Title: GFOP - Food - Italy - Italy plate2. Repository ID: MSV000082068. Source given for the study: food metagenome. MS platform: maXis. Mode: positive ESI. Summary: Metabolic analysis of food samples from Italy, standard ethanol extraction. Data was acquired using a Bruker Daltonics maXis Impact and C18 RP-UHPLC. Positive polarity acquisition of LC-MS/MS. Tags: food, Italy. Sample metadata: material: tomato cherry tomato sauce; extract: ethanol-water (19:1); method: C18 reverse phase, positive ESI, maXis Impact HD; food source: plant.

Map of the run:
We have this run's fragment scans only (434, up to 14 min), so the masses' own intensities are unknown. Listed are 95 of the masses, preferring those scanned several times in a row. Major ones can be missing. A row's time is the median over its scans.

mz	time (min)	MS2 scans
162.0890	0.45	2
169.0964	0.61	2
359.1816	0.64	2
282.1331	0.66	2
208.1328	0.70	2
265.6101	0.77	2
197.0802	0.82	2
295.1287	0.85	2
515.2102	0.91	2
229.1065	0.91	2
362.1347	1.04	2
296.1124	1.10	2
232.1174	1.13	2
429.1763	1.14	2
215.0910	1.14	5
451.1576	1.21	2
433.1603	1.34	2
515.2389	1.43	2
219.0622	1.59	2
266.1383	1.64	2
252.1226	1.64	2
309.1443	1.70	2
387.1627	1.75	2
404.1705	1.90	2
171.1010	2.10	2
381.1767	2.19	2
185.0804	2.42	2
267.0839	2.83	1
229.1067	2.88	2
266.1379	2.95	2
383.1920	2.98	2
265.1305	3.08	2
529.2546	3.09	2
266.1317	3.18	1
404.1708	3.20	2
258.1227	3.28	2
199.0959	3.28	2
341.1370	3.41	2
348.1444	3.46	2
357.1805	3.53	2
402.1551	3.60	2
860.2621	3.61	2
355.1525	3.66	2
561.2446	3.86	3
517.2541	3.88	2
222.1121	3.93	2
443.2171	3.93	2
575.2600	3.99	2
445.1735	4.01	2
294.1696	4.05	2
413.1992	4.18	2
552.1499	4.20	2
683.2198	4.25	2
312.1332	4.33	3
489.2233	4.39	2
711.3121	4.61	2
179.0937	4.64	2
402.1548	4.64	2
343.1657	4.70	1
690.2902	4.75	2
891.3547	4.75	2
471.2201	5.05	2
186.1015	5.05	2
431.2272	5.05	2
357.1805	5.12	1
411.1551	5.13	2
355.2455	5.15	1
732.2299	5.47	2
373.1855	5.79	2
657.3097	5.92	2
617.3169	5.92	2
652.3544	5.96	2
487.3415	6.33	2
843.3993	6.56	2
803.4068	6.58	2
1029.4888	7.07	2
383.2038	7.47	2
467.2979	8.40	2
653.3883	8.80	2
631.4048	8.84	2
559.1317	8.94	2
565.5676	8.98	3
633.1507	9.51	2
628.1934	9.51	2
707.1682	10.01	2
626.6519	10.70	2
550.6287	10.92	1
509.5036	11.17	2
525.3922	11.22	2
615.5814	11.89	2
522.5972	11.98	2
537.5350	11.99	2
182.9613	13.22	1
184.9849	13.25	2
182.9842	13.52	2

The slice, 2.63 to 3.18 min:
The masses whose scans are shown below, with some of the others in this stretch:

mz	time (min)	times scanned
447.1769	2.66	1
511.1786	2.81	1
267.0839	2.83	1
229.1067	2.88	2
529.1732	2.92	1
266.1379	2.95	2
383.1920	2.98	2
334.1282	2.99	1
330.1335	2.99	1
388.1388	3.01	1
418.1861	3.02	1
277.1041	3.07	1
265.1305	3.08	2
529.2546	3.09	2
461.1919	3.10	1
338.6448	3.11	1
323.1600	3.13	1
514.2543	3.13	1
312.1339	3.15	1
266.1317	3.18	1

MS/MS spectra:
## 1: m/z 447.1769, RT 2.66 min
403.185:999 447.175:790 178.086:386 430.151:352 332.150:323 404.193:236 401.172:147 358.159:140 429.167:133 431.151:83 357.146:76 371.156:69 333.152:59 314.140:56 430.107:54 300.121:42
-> Neutral losses: CO2 to 403.185. Formula candidates: C17H32N2NaO8S+, score 0.23. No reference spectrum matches.

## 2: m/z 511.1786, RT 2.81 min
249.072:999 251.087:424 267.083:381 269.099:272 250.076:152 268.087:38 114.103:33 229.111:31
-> Tentative composition C22H32NaO12+.
Fragment ions: 269.099: C11H18NaO6+ | 251.087: C11H16NaO5+ | 249.072: C11H14NaO5+

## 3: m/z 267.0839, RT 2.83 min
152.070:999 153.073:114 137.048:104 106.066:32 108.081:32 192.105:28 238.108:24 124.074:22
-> Formula: undetermined. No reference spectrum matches.

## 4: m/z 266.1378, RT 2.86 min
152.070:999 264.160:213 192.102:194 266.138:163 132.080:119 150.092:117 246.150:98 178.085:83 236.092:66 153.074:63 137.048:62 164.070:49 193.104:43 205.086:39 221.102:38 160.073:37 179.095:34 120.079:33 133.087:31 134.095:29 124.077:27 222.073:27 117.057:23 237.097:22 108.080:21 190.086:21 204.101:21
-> Small ions: 132.080 C9H10N+. Formula candidates: C14H20NO4+, score 0.40. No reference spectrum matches.

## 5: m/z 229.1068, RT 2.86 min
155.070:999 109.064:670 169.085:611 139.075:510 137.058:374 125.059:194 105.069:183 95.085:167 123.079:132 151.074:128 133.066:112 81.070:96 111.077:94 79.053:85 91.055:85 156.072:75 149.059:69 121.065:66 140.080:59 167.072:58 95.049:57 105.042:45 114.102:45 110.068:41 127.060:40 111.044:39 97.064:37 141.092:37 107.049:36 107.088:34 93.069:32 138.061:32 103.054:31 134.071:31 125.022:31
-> C11H17O5+; most likely C11H16O5 as [M+H]+. No structure assigned.
Fragment ions: 169.085: C9H13O3+ (C2H4O2 lost) | 155.070: C8H11O3+ (C3H6O2 lost) | 151.074: C9H11O2+ (C2H6O3 lost) | 149.059: C9H9O2+ | 139.075: C8H11O2+ (C3H6O3 lost) | 125.059: C7H9O2+ (C4H8O3 lost) | 123.079: C8H11O+ (C3H6O4 lost) | 109.064: C7H9O+ (C4H8O4 lost) | 105.069: C8H9+ (C3H8O5 lost) | 95.085: C7H11+ (C4H6O5 lost) | 95.049: C6H7O+ (C5H10O4 lost) | 81.070: C6H9+ (C5H8O5 lost) | 79.053: C6H7+ (C5H10O5 lost)

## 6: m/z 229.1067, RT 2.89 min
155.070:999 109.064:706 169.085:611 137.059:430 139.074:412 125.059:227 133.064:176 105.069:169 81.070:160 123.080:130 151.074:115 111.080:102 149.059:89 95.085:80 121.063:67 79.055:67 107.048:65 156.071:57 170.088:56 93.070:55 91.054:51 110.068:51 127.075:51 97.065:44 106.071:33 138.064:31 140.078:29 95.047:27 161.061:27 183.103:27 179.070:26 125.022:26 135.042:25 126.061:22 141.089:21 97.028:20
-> C11H17O5+; most likely C11H16O5 as [M+H]+. No structure assigned.
Fragment ions: 169.085: C9H13O3+ (C2H4O2 lost) | 155.070: C8H11O3+ (C3H6O2 lost) | 151.074: C9H11O2+ (C2H6O3 lost) | 149.059: C9H9O2+ | 139.074: C8H11O2+ (C3H6O3 lost) | 133.064: C9H9O+ | 127.075: C7H11O2+ (C4H6O3 lost) | 125.059: C7H9O2+ (C4H8O3 lost) | 123.080: C8H11O+ (C3H6O4 lost) | 111.080: C7H11O+ (C4H6O4 lost) | 109.064: C7H9O+ (C4H8O4 lost) | 107.048: C7H7O+ (C4H10O4 lost) | 105.069: C8H9+ (C3H8O5 lost) | 97.065: C6H9O+ (C5H8O4 lost) | 95.085: C7H11+ (C4H6O5 lost) | 93.070: C7H9+ (C4H8O5 lost) | 91.054: C7H7+ (C4H10O5 lost) | 81.070: C6H9+ (C5H8O5 lost) | 79.055: C6H7+ (C5H10O5 lost)

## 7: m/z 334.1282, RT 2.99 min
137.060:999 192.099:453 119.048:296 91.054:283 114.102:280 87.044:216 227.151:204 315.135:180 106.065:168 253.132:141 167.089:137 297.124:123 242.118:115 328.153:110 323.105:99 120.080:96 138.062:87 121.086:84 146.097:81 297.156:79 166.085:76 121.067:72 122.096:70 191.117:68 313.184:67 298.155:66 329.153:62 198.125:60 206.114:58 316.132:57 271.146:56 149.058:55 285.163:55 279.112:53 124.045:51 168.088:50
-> C17H20NO6+; most likely C17H19NO6 as [M+H]+. No structure assigned.
Fragment ions: 242.118: C15H16NO2+ (C2H4O4 lost) | 166.085: C9H12NO2+ (C8H8O4 lost) | 149.058: C9H9O2+ (C8H11NO4 lost) | 146.097: C10H12N+ (C7H8O6 lost) | 122.096: C8H12N+ | 121.086: C5H13O3+ | 120.080: C8H10N+ | 119.048: C8H7O+ | 106.065: C7H8N+ | 91.054: C7H7+ | 87.044: C4H7O2+

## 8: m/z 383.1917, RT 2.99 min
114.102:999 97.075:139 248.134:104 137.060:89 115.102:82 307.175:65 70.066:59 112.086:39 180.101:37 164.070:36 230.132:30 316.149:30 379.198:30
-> Small ions: 97.075 C5H9N2+. Formula: undetermined. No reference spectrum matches.

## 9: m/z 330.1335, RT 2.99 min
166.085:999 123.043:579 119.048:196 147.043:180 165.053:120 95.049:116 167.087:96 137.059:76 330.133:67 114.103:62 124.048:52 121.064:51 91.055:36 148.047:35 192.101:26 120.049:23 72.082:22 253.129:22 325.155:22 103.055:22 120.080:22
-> C18H20NO5+; most likely C18H19NO5 as [M+H]+. No structure assigned.
Fragment ions: 330.133: C18H20NO5+ precursor | 166.085: C9H12NO2+ (C9H8O3 lost) | 147.043: C9H7O2+ (C9H13NO3 lost) | 123.043: C7H7O2+ | 121.064: C8H9O+ | 119.048: C8H7O+ | 95.049: C6H7O+
Structure candidates for C18H21NO6 [M+H-H2O]+, most likely first: CN(CC(O)c1ccc(O)c(O)c1)C(=O)CCc1ccc(O)c(O)c1 (in silico) (18%) | CN(CC(O)c1ccc(O)c(O)c1)C(Cc1ccc(O)cc1)C(=O)O (in silico) (3%) | none of these (79%)

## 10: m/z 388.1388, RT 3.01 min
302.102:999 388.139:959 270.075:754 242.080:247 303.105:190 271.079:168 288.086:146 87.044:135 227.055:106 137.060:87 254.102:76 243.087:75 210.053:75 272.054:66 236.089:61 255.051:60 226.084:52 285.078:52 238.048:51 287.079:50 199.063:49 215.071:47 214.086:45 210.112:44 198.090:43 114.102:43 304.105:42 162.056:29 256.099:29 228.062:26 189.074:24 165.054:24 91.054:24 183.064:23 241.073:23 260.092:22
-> Tentative composition C20H22NO7+.
Fragment ions: 388.139: C20H22NO7+ precursor | 302.102: C16H16NO5+ (C4H6O2 lost) | 288.086: C15H14NO5+ (C5H8O2 lost) | 272.054: C14H10NO5+ (C6H12O2 lost) | 270.075: C15H12NO4+ (C5H10O3 lost) | 254.102: C12H16NO5+ (C8H6O2 lost) | 243.087: C11H15O6+ (C9H7NO lost) | 242.080: C14H12NO3+ (C6H10O4 lost) | 238.048: C14H8NO3+ (C6H14O4 lost) | 227.055: C10H11O6+ (C10H11NO lost) | 226.084: C14H12NO2+ (C6H10O5 lost) | 214.086: C13H12NO2+ (C7H10O5 lost) | 210.112: C11H16NO3+ (C9H6O4 lost) | 210.053: C13H8NO2+ (C7H14O5 lost) | 198.090: C13H12NO+ (C7H10O6 lost) | 87.044: C4H7O2+

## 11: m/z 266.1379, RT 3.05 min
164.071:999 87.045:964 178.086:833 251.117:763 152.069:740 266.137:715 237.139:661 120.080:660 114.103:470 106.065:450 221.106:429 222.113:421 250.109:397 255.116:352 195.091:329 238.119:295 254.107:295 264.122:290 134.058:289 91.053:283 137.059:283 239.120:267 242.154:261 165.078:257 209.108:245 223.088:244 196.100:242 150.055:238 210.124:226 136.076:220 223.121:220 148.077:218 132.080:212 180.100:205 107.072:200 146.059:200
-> Tentative composition C14H20NO4+.

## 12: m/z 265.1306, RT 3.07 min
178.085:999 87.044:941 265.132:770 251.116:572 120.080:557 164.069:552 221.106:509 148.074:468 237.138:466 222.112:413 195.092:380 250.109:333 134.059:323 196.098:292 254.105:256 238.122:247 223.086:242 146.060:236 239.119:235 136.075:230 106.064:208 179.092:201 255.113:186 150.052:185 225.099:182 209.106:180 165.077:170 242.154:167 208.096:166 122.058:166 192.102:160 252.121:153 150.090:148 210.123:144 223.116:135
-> Small ions: 120.080 C8H10N+, 106.064 C7H8N+, 87.044 C4H7O2+. Formula: undetermined. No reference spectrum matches.

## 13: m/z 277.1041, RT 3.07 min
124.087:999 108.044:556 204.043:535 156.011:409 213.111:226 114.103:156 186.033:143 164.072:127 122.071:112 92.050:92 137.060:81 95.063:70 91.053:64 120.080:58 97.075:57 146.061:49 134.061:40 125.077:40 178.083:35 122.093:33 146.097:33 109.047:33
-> Small ions: 120.080 C8H10N+, 91.053 C7H7+. Formula: undetermined. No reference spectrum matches.

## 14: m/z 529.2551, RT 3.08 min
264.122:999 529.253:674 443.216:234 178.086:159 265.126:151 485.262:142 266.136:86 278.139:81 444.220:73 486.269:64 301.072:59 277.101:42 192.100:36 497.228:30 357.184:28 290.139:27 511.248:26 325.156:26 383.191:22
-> Tentative composition C28H37N2O8+.
Fragment ions: 529.253: C28H37N2O8+ precursor | 485.262: C27H37N2O6+ (CO2 lost) | 443.216: C24H31N2O6+ (C4H6O2 lost) | 278.139: C15H20NO4+ | 266.136: C14H20NO4+ | 264.122: C14H18NO4+ | 178.086: C10H12NO2+

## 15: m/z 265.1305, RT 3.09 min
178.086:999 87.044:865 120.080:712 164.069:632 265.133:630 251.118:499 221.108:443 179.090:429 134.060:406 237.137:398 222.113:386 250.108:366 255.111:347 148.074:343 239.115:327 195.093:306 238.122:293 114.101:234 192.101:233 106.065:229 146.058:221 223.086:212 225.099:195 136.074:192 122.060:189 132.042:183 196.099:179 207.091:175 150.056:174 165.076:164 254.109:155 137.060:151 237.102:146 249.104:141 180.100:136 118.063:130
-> Small ions: 122.060 C7H8NO+, 120.080 C8H10N+, 114.101 C5H12N3+, 106.065 C7H8N+, 87.044 C4H7O2+. Formula: undetermined. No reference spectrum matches.

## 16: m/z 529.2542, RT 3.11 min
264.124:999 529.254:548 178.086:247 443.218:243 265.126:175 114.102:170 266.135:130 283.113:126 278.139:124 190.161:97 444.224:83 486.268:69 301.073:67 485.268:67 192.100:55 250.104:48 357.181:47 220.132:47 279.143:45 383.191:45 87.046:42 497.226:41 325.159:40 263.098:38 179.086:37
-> Tentative composition C28H37N2O8+. A better scan would help confirm this.
Fragment ions: 529.254: C28H37N2O8+ precursor | 497.226: C27H33N2O7+ (CH4O lost) | 443.218: C24H31N2O6+ (C4H6O2 lost) | 325.159: C12H25N2O8+ | 283.113: C9H19N2O8+ | 278.139: C15H20NO4+ | 264.124: C17H16N2O+• | 220.132: C13H18NO2+ | 192.100: C11H14NO2+ | 178.086: C10H12NO2+

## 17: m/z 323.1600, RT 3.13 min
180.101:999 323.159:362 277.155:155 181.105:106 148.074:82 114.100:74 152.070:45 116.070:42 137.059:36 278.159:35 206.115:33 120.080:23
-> C16H23N2O5+; most likely C16H22N2O5 as [M+H]+. No structure assigned. Likely class: Carboxylic acids and derivatives.
Fragment ions: 323.159: C16H23N2O5+ precursor | 277.155: C15H21N2O3+ (CH2O2 lost) | 180.101: C10H14NO2+ (C6H9NO3 lost) | 152.070: C8H10NO2+ (C8H13NO3 lost) | 116.070: C5H10NO2+

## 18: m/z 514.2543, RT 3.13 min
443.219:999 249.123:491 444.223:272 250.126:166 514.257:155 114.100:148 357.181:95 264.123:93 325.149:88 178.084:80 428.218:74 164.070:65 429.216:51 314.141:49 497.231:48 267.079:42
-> Formula candidates: C27H36N3O7+, score 0.31. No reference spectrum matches.

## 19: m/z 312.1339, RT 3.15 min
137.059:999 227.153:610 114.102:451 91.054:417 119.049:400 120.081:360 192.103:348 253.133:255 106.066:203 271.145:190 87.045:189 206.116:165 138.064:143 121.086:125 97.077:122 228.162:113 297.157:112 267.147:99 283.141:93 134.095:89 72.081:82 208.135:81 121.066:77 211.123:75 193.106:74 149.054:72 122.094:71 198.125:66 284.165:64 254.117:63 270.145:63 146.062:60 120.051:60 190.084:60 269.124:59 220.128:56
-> Small ions: 134.095 C9H12N+, 120.081 C8H10N+, 106.066 C7H8N+, 97.077 C5H9N2+, 91.054 C7H7+, 72.081 C4H10N+. Formula: undetermined. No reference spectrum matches.

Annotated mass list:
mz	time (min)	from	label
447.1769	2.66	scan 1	unlabelled
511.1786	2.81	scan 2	tentatively C22H32NaO12+
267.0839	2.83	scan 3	unlabelled
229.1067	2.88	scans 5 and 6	probably C11H16O5 [M+H]+
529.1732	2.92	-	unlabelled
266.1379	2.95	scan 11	tentatively C14H20NO4+
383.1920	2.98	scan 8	unlabelled
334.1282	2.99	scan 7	probably C17H19NO6 [M+H]+
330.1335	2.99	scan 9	probably C18H19NO5 [M+H]+
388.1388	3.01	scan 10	tentatively C20H22NO7+
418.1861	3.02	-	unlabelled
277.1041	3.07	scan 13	unlabelled
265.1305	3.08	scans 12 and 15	unlabelled
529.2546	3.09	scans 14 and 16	tentatively C28H37N2O8+
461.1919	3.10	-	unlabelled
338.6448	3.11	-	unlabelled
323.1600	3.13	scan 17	probably C16H22N2O5 [M+H]+
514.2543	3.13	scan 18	unlabelled
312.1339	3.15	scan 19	unlabelled
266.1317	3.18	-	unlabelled